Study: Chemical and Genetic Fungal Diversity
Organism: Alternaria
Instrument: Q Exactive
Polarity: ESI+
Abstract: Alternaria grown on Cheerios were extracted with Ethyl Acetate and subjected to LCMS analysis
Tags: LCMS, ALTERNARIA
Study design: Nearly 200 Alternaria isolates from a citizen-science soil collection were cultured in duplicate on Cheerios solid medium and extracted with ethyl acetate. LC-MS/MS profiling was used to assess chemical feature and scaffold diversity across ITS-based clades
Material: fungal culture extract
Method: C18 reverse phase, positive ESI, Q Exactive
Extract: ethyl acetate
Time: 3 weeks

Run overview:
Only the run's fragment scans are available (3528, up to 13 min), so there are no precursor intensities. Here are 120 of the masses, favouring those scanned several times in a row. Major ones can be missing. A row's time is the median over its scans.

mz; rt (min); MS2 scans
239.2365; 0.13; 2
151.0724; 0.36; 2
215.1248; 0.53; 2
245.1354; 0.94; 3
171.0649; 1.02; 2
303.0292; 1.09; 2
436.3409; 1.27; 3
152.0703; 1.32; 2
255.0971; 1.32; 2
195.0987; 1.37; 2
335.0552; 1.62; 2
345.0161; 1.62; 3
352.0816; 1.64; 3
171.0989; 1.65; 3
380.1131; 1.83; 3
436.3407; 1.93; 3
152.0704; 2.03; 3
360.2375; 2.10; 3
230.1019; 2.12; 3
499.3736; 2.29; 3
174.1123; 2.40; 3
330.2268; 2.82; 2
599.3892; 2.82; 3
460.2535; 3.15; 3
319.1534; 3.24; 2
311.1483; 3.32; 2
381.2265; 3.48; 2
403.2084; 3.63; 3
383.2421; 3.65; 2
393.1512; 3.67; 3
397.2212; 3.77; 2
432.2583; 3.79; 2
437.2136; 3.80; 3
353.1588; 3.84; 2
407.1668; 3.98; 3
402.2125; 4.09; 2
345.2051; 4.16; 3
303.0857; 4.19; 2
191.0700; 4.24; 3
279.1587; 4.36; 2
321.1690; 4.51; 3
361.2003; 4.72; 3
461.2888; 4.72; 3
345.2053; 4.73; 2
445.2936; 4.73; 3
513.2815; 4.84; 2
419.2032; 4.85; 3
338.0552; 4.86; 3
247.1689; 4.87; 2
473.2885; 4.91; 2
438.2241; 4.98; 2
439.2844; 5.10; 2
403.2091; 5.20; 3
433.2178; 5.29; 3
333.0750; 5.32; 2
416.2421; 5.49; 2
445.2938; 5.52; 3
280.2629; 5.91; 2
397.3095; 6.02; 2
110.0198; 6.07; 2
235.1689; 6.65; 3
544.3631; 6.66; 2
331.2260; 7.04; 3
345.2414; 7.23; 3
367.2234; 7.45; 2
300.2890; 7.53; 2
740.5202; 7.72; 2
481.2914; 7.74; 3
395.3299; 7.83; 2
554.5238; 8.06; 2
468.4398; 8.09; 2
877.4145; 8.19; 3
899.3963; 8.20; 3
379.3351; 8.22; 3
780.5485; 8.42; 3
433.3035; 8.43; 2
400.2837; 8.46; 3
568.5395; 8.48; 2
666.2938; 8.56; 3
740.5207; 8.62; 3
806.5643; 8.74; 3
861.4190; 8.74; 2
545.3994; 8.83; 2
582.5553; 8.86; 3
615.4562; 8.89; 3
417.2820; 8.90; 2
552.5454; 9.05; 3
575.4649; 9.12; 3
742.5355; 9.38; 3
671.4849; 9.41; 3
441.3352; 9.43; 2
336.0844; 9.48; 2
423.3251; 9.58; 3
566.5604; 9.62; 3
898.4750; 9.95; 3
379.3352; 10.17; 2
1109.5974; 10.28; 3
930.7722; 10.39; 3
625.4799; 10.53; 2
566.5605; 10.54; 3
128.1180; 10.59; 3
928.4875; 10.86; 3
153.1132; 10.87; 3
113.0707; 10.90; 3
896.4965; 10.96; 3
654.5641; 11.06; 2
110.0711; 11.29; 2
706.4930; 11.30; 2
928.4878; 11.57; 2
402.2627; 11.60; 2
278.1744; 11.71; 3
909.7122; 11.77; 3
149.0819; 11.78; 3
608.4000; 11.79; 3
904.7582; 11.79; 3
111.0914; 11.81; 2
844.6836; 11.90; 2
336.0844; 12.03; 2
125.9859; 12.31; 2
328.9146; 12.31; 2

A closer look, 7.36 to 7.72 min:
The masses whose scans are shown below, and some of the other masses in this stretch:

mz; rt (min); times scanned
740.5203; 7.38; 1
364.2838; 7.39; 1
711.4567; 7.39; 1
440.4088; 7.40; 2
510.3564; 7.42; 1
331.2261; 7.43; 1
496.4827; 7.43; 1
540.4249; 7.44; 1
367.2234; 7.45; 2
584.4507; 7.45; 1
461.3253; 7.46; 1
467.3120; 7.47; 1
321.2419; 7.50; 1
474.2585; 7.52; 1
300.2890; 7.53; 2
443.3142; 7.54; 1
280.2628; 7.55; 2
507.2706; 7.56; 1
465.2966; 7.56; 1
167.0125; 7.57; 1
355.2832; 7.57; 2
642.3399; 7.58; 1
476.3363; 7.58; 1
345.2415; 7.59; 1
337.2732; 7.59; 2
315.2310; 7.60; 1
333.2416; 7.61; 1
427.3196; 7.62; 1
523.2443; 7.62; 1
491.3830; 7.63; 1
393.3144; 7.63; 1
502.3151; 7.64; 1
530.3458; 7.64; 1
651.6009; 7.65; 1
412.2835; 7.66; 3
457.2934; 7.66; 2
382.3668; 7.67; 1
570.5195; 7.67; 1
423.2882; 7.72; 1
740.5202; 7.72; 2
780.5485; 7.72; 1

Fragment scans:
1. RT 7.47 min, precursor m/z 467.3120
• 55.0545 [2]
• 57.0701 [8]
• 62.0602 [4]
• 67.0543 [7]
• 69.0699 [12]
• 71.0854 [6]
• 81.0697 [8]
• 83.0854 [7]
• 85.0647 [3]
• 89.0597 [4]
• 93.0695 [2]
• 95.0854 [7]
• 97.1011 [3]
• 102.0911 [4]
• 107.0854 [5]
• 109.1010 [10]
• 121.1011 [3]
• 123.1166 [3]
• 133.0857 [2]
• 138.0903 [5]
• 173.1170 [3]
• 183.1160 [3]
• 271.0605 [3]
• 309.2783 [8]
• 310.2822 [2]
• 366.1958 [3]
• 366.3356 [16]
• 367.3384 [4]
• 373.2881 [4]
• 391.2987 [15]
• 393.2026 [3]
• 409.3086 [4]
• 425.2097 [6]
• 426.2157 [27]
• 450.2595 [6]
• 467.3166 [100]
Fragments with one fitting formula: 173.1170 C9H17O3+, 133.0857 C6H13O3+, 123.1166 C9H15+, 109.1010 C8H13+, 107.0854 C8H11+, 102.0911 C5H12NO+, 97.1011 C7H13+, 95.0854 C7H11+, 93.0695 C7H9+, 89.0597 C4H9O2+, 85.0647 C5H9O+, 83.0854 C6H11+, 81.0697 C6H9+, 71.0854 C5H11+, 69.0699 C5H9+, 67.0543 C5H7+, 62.0602 C2H8NO+, 57.0701 C4H9+, 55.0545 C4H7+. Formula: undetermined. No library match.

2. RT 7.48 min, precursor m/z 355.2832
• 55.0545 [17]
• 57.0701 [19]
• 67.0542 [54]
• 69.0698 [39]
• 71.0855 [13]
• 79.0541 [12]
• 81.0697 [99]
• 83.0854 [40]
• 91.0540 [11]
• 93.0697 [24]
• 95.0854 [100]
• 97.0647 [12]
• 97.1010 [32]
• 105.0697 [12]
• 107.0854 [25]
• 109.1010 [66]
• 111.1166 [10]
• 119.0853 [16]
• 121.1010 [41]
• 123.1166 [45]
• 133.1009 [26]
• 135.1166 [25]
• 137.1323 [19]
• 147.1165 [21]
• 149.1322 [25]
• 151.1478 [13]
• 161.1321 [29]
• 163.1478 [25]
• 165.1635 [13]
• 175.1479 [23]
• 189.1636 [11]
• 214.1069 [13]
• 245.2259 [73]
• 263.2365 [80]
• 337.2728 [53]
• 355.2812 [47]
Likely formula C21H38O4 ([M+H]+, ion C21H39O4+).
Peak assignments:
- 355.2812: C21H39O4+ precursor
- 337.2728: C21H37O3+
- 263.2365: C18H31O+
- 245.2259: C18H29+
- 189.1636: C14H21+
- 175.1479: C13H19+
- 165.1635: C12H21+
- 163.1478: C12H19+
- 161.1321: C12H17+
- 151.1478: C11H19+
- 149.1322: C11H17+
- 147.1165: C11H15+
- 137.1323: C10H17+
- 135.1166: C10H15+
- 133.1009: C10H13+
- 123.1166: C9H15+
- 119.0853: C9H11+
- 111.1166: C8H15+
- 109.1010: C8H13+
- 107.0854: C8H11+
- 105.0697: C8H9+
- 97.1010: C7H13+
- 97.0647: C6H9O+
- 95.0854: C7H11+
- 93.0697: C7H9+
- 91.0540: C7H7+
- 83.0854: C6H11+
- 81.0697: C6H9+
- 79.0541: C6H7+
- 71.0855: C5H11+
- 69.0698: C5H9+
- 67.0542: C5H7+
- 57.0701: C4H9+
- 55.0545: C4H7+

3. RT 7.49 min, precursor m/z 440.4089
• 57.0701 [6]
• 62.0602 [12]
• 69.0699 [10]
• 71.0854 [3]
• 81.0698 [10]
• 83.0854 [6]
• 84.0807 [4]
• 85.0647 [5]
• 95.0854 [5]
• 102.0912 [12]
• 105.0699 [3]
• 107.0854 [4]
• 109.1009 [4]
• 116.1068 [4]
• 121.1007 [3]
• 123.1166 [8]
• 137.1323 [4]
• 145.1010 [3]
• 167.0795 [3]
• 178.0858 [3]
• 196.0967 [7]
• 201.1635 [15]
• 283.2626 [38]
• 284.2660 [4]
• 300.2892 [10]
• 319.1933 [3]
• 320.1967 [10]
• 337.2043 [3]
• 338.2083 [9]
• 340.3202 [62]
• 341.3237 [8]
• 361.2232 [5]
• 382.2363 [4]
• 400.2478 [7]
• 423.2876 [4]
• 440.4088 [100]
Likely formula C27H53NO3 ([M+H]+, ion C27H54NO3+).
Possible structures for C27H53NO3 [M+H]+ (probability):
- CCCCCCCCCCCCCCCC(=O)OCCN1C(C)(C)CC(O)CC1(C)C (in silico) (20%)
- something else (80%)
Peak assignments:
- 440.4088: C27H54NO3+ precursor
- 340.3202: C21H42NO2+
- 300.2892: C18H38NO2+
- 283.2626: C18H35O2+
- 201.1635: C15H21+
- 145.1010: C11H13+
- 137.1323: C10H17+
- 123.1166: C9H15+
- 116.1068: C6H14NO+
- 109.1009: C8H13+
- 107.0854: C8H11+
- 105.0699: C8H9+
- 102.0912: C5H12NO+
- 95.0854: C7H11+
- 85.0647: C5H9O+
- 84.0807: C5H10N+
- 83.0854: C6H11+
- 81.0698: C6H9+
- 71.0854: C5H11+
- 69.0699: C5H9+
- 62.0602: C2H8NO+
- 57.0701: C4H9+

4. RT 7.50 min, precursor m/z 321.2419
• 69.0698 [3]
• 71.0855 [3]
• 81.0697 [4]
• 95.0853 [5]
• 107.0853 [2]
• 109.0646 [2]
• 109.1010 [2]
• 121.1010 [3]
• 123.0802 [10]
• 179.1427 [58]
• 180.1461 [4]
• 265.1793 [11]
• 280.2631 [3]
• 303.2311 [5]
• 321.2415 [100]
Tentatively the lipid FA 20:4;O (C20H32O3, [M+H]+).
Peak assignments:
- 321.2415: C20H33O3+ precursor
- 303.2311: C20H31O2+
- 265.1793: C16H25O3+
- 179.1427: C12H19O+
- 123.0802: C8H11O+
- 109.1010: C8H13+
- 109.0646: C7H9O+
- 107.0853: C8H11+
- 95.0853: C7H11+
- 81.0697: C6H9+
- 71.0855: C5H11+
- 69.0698: C5H9+

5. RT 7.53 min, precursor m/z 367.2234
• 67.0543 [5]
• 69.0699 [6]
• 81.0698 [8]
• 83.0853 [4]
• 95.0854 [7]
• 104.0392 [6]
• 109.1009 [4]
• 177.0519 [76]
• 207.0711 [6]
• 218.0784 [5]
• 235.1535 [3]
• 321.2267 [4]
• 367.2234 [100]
Fragments with one fitting formula: 109.1009 C8H13+, 95.0854 C7H11+, 83.0853 C6H11+, 81.0698 C6H9+, 69.0699 C5H9+, 67.0543 C5H7+. Formula: undetermined. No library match.

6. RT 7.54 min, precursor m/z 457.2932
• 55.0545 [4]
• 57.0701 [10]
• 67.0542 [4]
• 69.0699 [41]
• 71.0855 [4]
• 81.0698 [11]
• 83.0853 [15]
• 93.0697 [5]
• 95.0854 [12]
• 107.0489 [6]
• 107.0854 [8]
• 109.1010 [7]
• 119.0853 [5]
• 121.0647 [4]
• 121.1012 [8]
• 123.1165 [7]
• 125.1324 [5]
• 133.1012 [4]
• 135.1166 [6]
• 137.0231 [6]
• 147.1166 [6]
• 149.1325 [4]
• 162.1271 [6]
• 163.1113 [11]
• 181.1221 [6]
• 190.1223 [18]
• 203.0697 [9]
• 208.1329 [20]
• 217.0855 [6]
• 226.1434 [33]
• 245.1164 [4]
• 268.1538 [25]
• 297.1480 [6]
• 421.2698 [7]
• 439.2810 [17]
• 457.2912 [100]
Fragments with one fitting formula: 163.1113 C11H15O+, 162.1271 C11H16N+, 149.1325 C11H17+, 147.1166 C11H15+, 135.1166 C10H15+, 133.1012 C10H13+, 125.1324 C9H17+, 123.1165 C9H15+, 121.0647 C8H9O+, 119.0853 C9H11+, 109.1010 C8H13+, 107.0854 C8H11+, 107.0489 C7H7O+, 95.0854 C7H11+, 93.0697 C7H9+, 83.0853 C6H11+, 81.0698 C6H9+, 71.0855 C5H11+, 69.0699 C5H9+, 67.0542 C5H7+, 57.0701 C4H9+, 55.0545 C4H7+. Formula: undetermined. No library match.

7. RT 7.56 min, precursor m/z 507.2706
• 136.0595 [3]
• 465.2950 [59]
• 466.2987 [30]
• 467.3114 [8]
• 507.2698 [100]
The ion is C29H40NaO6+. Another ion of the same compound would help confirm this.

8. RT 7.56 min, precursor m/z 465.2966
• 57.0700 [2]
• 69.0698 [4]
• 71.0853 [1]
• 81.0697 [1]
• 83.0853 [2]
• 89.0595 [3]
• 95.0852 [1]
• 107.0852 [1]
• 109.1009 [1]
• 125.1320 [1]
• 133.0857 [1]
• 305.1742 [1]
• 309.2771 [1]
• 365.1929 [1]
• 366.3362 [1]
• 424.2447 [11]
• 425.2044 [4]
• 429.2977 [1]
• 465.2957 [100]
Likely formula C23H45O7P ([M+H]+, ion C23H46O7P+). A better scan would help confirm this.
Possible structures for C23H45O7P [M+H]+ (probability):
- CCCCCCCCC=CCCCCCCCC(=O)OCC(O)COP(=O)(O)OCC (19%)
- CCCCCCCCC=CCCCCCCCC(=O)OCC(O)COP(=O)(OC)OC (4%)
- something else (77%)
Peak assignments:
- 465.2957: C23H46O7P+ precursor
- 133.0857: C6H13O3+
- 125.1320: C9H17+
- 109.1009: C8H13+
- 107.0852: C8H11+
- 95.0852: C7H11+
- 89.0595: C4H9O2+
- 83.0853: C6H11+
- 81.0697: C6H9+
- 71.0853: C5H11+
- 69.0698: C5H9+
- 57.0700: C4H9+

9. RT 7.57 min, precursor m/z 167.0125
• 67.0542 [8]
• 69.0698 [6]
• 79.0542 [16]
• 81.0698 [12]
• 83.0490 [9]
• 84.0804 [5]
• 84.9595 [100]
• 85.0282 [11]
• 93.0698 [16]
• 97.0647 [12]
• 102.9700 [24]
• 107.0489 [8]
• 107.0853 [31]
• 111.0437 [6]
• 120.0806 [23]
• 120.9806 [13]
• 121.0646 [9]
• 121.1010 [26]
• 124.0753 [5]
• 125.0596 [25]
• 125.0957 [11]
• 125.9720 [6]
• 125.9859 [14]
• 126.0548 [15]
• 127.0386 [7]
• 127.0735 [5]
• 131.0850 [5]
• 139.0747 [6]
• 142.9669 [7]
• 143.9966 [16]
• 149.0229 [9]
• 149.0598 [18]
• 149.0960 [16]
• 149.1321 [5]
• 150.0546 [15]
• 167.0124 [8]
Formula: undetermined. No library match.

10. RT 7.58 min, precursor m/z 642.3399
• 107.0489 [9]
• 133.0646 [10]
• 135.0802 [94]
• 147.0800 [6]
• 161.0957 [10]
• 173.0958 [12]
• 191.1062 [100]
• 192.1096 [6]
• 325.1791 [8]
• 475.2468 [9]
[M+NH4]+ of C39H44O7, probably CC(C)(c1ccc(OCC(O)COc2ccc(C(C)(C)c3ccc(OCC4CO4)cc3)cc2)cc1)c1ccc(OCC2CO2)cc1.
Possible structures for C39H44O7 [M+NH4]+ (probability):
- CC(C)(c1ccc(OCC(O)COc2ccc(C(C)(C)c3ccc(OCC4CO4)cc3)cc2)cc1)c1ccc(OCC2CO2)cc1 (70%)
- something else (30%)
Peak assignments:
- 475.2468: C30H35O5+
- 325.1791: C21H25O3+
- 191.1062: C12H15O2+ (piece *C(C)(C)c1ccc(OCC2CO2)cc1)
- 173.0958: C12H13O+
- 161.0957: C11H13O+
- 147.0800: C10H11O+
- 135.0802: C9H11O+
- 133.0646: C9H9O+
- 107.0489: C7H7O+

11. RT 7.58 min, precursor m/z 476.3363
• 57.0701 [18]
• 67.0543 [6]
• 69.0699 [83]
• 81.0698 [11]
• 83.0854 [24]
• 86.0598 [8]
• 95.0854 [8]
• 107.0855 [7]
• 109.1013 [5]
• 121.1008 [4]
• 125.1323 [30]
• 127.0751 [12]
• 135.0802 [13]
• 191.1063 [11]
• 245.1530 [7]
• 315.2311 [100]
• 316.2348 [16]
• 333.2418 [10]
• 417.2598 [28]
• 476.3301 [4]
Tentative composition C28H46NO5+.
Peak assignments:
- 333.2418: C21H33O3+
- 315.2311: C21H31O2+
- 245.1530: C16H21O2+
- 191.1063: C12H15O2+
- 135.0802: C9H11O+
- 127.0751: C7H11O2+
- 125.1323: C9H17+
- 109.1013: C8H13+
- 107.0855: C8H11+
- 95.0854: C7H11+
- 83.0854: C6H11+
- 81.0698: C6H9+
- 69.0699: C5H9+
- 67.0543: C5H7+
- 57.0701: C4H9+

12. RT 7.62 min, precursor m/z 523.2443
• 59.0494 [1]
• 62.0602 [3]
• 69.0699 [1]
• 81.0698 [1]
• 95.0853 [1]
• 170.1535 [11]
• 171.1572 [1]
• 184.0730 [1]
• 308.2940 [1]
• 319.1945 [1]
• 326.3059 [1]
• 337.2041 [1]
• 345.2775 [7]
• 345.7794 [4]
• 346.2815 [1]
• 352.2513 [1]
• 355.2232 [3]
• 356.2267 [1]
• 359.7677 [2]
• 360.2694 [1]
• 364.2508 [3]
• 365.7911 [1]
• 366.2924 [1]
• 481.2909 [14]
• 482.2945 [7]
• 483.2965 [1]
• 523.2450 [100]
The ion is C29H40KO6+. Another ion of the same compound would help confirm this.

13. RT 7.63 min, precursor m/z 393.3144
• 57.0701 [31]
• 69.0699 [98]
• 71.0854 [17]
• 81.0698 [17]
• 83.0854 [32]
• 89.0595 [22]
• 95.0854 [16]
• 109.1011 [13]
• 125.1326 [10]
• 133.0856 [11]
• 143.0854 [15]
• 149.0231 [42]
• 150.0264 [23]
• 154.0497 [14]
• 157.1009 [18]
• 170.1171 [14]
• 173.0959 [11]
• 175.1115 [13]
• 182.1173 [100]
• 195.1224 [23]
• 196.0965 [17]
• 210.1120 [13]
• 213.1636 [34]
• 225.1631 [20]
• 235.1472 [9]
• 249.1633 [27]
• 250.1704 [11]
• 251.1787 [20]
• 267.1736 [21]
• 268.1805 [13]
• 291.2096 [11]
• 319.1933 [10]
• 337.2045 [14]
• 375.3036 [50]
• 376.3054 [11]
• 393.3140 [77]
The ion is C28H41O+.
Peak assignments:
- 393.3140: C28H41O+ precursor
- 375.3036: C28H39+
- 291.2096: C22H27+
- 267.1736: C19H23O+
- 251.1787: C19H23+
- 250.1704: C19H22+•
- 249.1633: C19H21+
- 235.1472: C18H19+
- 225.1631: C17H21+
- 213.1636: C16H21+
- 175.1115: C12H15O+
- 173.0959: C12H13O+
- 157.1009: C12H13+
- 143.0854: C11H11+
- 125.1326: C9H17+
- 109.1011: C8H13+
- 95.0854: C7H11+
- 83.0854: C6H11+
- 81.0698: C6H9+
- 71.0854: C5H11+
- 69.0699: C5H9+
- 57.0701: C4H9+

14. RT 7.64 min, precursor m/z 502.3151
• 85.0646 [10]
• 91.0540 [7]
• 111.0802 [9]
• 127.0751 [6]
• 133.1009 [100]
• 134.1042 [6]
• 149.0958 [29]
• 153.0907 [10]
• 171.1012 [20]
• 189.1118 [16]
[M+NH4]+ of C29H40O6; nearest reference CCCc1ccc(C2OC(C(O)CO)C3OC(c4ccc(CCC)cc4)OC(CCC)C3O2)cc1, or a close isomer.
Peak assignments:
- 189.1118: C9H17O4+
- 171.1012: C9H15O3+
- 153.0907: C9H13O2+
- 149.0958: C10H13O+
- 133.1009: C10H13+
- 91.0540: C7H7+
- 85.0646: C5H9O+

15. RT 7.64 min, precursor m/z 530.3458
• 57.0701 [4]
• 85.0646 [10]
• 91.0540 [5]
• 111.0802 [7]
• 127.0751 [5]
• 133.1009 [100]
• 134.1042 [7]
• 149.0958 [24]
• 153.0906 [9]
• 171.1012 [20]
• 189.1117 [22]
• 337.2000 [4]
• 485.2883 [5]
Likely formula C31H44O6 ([M+NH4]+, ion C31H48NO6+).
Peak assignments:
- 485.2883: C29H41O6+
- 337.2000: C19H29O5+
- 189.1117: C9H17O4+
- 171.1012: C9H15O3+
- 153.0906: C9H13O2+
- 149.0958: C10H13O+
- 133.1009: C10H13+
- 127.0751: C7H11O2+
- 111.0802: C7H11O+
- 91.0540: C7H7+
- 85.0646: C5H9O+
- 57.0701: C4H9+

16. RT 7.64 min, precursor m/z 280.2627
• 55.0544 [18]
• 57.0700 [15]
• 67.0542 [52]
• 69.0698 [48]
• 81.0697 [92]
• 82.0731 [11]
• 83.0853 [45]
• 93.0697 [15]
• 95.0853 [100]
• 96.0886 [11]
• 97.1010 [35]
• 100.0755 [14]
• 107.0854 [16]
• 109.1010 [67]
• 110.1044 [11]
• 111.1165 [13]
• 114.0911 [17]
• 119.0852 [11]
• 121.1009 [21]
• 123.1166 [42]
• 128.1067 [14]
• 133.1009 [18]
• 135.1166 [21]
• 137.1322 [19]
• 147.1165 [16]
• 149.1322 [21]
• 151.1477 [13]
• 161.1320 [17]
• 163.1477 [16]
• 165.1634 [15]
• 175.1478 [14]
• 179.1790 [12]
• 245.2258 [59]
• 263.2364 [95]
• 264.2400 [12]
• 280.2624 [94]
Tentatively the lipid FA 18:2 amide (C18H33NO, [M+H]+).
Peak assignments:
- 280.2624: C18H34NO+ precursor
- 263.2364: C18H31O+
- 245.2258: C18H29+
- 179.1790: C13H23+
- 165.1634: C12H21+
- 163.1477: C12H19+
- 151.1477: C11H19+
- 149.1322: C11H17+
- 147.1165: C11H15+
- 137.1322: C10H17+
- 135.1166: C10H15+
- 133.1009: C10H13+
- 128.1067: C7H14NO+
- 123.1166: C9H15+
- 119.0852: C9H11+
- 114.0911: C6H12NO+
- 111.1165: C8H15+
- 109.1010: C8H13+
- 107.0854: C8H11+
- 100.0755: C5H10NO+
- 97.1010: C7H13+
- 95.0853: C7H11+
- 93.0697: C7H9+
- 83.0853: C6H11+
- 81.0697: C6H9+
- 69.0698: C5H9+
- 67.0542: C5H7+
- 57.0700: C4H9+
- 55.0544: C4H7+

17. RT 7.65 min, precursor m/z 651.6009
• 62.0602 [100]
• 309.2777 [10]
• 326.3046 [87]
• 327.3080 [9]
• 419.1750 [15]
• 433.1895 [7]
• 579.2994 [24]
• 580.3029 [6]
The ion is C40H79N2O4+. Class: Organonitrogen compounds.
Peak assignments:
- 326.3046: C20H40NO2+
- 309.2777: C20H37O2+
- 62.0602: C2H8NO+

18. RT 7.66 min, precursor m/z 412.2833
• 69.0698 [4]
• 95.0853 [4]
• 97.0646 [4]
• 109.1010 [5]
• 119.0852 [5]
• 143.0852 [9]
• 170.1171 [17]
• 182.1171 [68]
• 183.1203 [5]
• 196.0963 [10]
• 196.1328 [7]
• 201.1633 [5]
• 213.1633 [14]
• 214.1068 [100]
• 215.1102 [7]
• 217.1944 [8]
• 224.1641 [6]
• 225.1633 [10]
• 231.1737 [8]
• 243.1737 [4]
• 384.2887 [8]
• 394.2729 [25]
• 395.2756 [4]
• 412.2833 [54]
The ion is C26H38NO3+.
Peak assignments:
- 412.2833: C26H38NO3+ precursor
- 394.2729: C26H36NO2+
- 384.2887: C25H38NO2+
- 243.1737: C17H23O+
- 231.1737: C16H23O+
- 225.1633: C17H21+
- 224.1641: C13H22NO2+
- 217.1944: C16H25+
- 213.1633: C16H21+
- 201.1633: C15H21+
- 196.1328: C11H18NO2+
- 196.0963: C10H14NO3+
- 182.1171: C10H16NO2+
- 170.1171: C9H16NO2+
- 143.0852: C11H11+
- 119.0852: C9H11+
- 109.1010: C8H13+
- 97.0646: C6H9O+
- 95.0853: C7H11+
- 69.0698: C5H9+

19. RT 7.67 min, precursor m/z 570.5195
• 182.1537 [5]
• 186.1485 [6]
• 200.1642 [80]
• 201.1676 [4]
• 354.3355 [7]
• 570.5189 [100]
Candidate ion formulas, none certain: C33H68N3O4+ 0.16. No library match.

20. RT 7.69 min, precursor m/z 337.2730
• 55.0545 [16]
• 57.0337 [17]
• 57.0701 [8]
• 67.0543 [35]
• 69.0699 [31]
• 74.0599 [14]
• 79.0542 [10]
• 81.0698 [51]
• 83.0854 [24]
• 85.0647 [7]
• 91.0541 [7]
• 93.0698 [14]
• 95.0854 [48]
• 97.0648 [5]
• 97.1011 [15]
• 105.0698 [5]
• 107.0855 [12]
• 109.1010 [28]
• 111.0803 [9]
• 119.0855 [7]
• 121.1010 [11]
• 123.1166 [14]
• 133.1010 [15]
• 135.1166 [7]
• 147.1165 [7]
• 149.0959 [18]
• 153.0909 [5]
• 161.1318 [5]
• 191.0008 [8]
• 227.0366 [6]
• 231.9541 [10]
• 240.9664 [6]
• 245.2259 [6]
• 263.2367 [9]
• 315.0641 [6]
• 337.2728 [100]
Tentatively the lipid MG 18:2 (C21H38O4, [M+H-H2O]+).
Peak assignments:
- 337.2728: C21H37O3+ precursor
- 263.2367: C18H31O+
- 245.2259: C18H29+
- 161.1318: C12H17+
- 153.0909: C9H13O2+
- 149.0959: C10H13O+
- 147.1165: C11H15+
- 135.1166: C10H15+
- 133.1010: C10H13+
- 123.1166: C9H15+
- 119.0855: C9H11+
- 111.0803: C7H11O+
- 109.1010: C8H13+
- 107.0855: C8H11+
- 105.0698: C8H9+
- 97.1011: C7H13+
- 97.0648: C6H9O+
- 95.0854: C7H11+
- 93.0698: C7H9+
- 91.0541: C7H7+
- 85.0647: C5H9O+
- 83.0854: C6H11+
- 81.0698: C6H9+
- 79.0542: C6H7+
- 69.0699: C5H9+
- 67.0543: C5H7+
- 57.0701: C4H9+
- 57.0337: C3H5O+
- 55.0545: C4H7+

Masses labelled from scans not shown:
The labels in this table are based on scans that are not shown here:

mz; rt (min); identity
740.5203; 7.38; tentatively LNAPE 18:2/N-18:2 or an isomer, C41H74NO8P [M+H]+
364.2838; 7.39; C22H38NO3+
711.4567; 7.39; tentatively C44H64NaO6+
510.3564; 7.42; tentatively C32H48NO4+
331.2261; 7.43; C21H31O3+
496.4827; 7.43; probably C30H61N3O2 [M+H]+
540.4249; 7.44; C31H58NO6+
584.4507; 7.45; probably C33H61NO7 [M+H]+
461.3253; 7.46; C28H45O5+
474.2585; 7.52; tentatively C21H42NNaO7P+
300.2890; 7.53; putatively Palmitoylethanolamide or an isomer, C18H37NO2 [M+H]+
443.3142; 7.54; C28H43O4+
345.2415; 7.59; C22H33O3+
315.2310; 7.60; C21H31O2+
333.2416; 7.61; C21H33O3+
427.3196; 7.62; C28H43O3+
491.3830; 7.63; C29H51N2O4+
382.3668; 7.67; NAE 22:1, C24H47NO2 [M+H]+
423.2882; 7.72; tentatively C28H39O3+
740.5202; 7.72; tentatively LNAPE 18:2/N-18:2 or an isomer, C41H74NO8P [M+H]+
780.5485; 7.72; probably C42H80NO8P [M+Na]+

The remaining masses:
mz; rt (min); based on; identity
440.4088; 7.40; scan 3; probably C27H53NO3 [M+H]+
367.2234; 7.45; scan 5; not assigned
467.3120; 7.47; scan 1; not assigned
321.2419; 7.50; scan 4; tentatively FA 20:4;O, C20H32O3 [M+H]+
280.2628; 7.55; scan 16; tentatively FA 18:2 amide, C18H33NO [M+H]+
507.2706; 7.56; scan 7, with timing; probably [M+Na]+ of the molecule that gives 502.3151 (C29H40O6)
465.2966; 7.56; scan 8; probably C23H45O7P [M+H]+
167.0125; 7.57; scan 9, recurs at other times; not assigned (perhaps background, or a peak's tail)
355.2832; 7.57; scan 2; probably C21H38O4 [M+H]+
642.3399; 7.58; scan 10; likely CC(C)(c1ccc(OCC(O)COc2ccc(C(C)(C)c3ccc(OCC4CO4)cc3)cc2)cc1)c1ccc(OCC2CO2)cc1, C39H44O7 [M+NH4]+, usually a lab contaminant
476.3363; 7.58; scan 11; tentatively C28H46NO5+
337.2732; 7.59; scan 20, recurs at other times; tentatively MG 18:2, C21H38O4 [M+H-H2O]+ (perhaps background, or a peak's tail)
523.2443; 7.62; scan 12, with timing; probably [M+K]+ of the molecule that gives 502.3151 (C29H40O6)
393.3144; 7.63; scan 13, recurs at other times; C28H41O+ (perhaps background, or a peak's tail)
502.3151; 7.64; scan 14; tentatively CCCc1ccc(C2OC(C(O)CO)C3OC(c4ccc(CCC)cc4)OC(CCC)C3O2)cc1 or an isomer, C29H40O6 [M+NH4]+
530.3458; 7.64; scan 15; probably C31H44O6 [M+NH4]+
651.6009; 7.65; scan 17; C40H79N2O4+
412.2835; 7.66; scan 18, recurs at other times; C26H38NO3+ (perhaps background, or a peak's tail)
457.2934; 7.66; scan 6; not assigned
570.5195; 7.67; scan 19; not assigned

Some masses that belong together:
- At 7.64 min, 3 masses probably come from one molecule, tentatively CCCc1ccc(C2OC(C(O)CO)C3OC(c4ccc(CCC)cc4)OC(CCC)C3O2)cc1 or an isomer (C29H40O6): 502.3151 [M+NH4]+, 507.2706 [M+Na]+ and 523.2443 [M+K]+.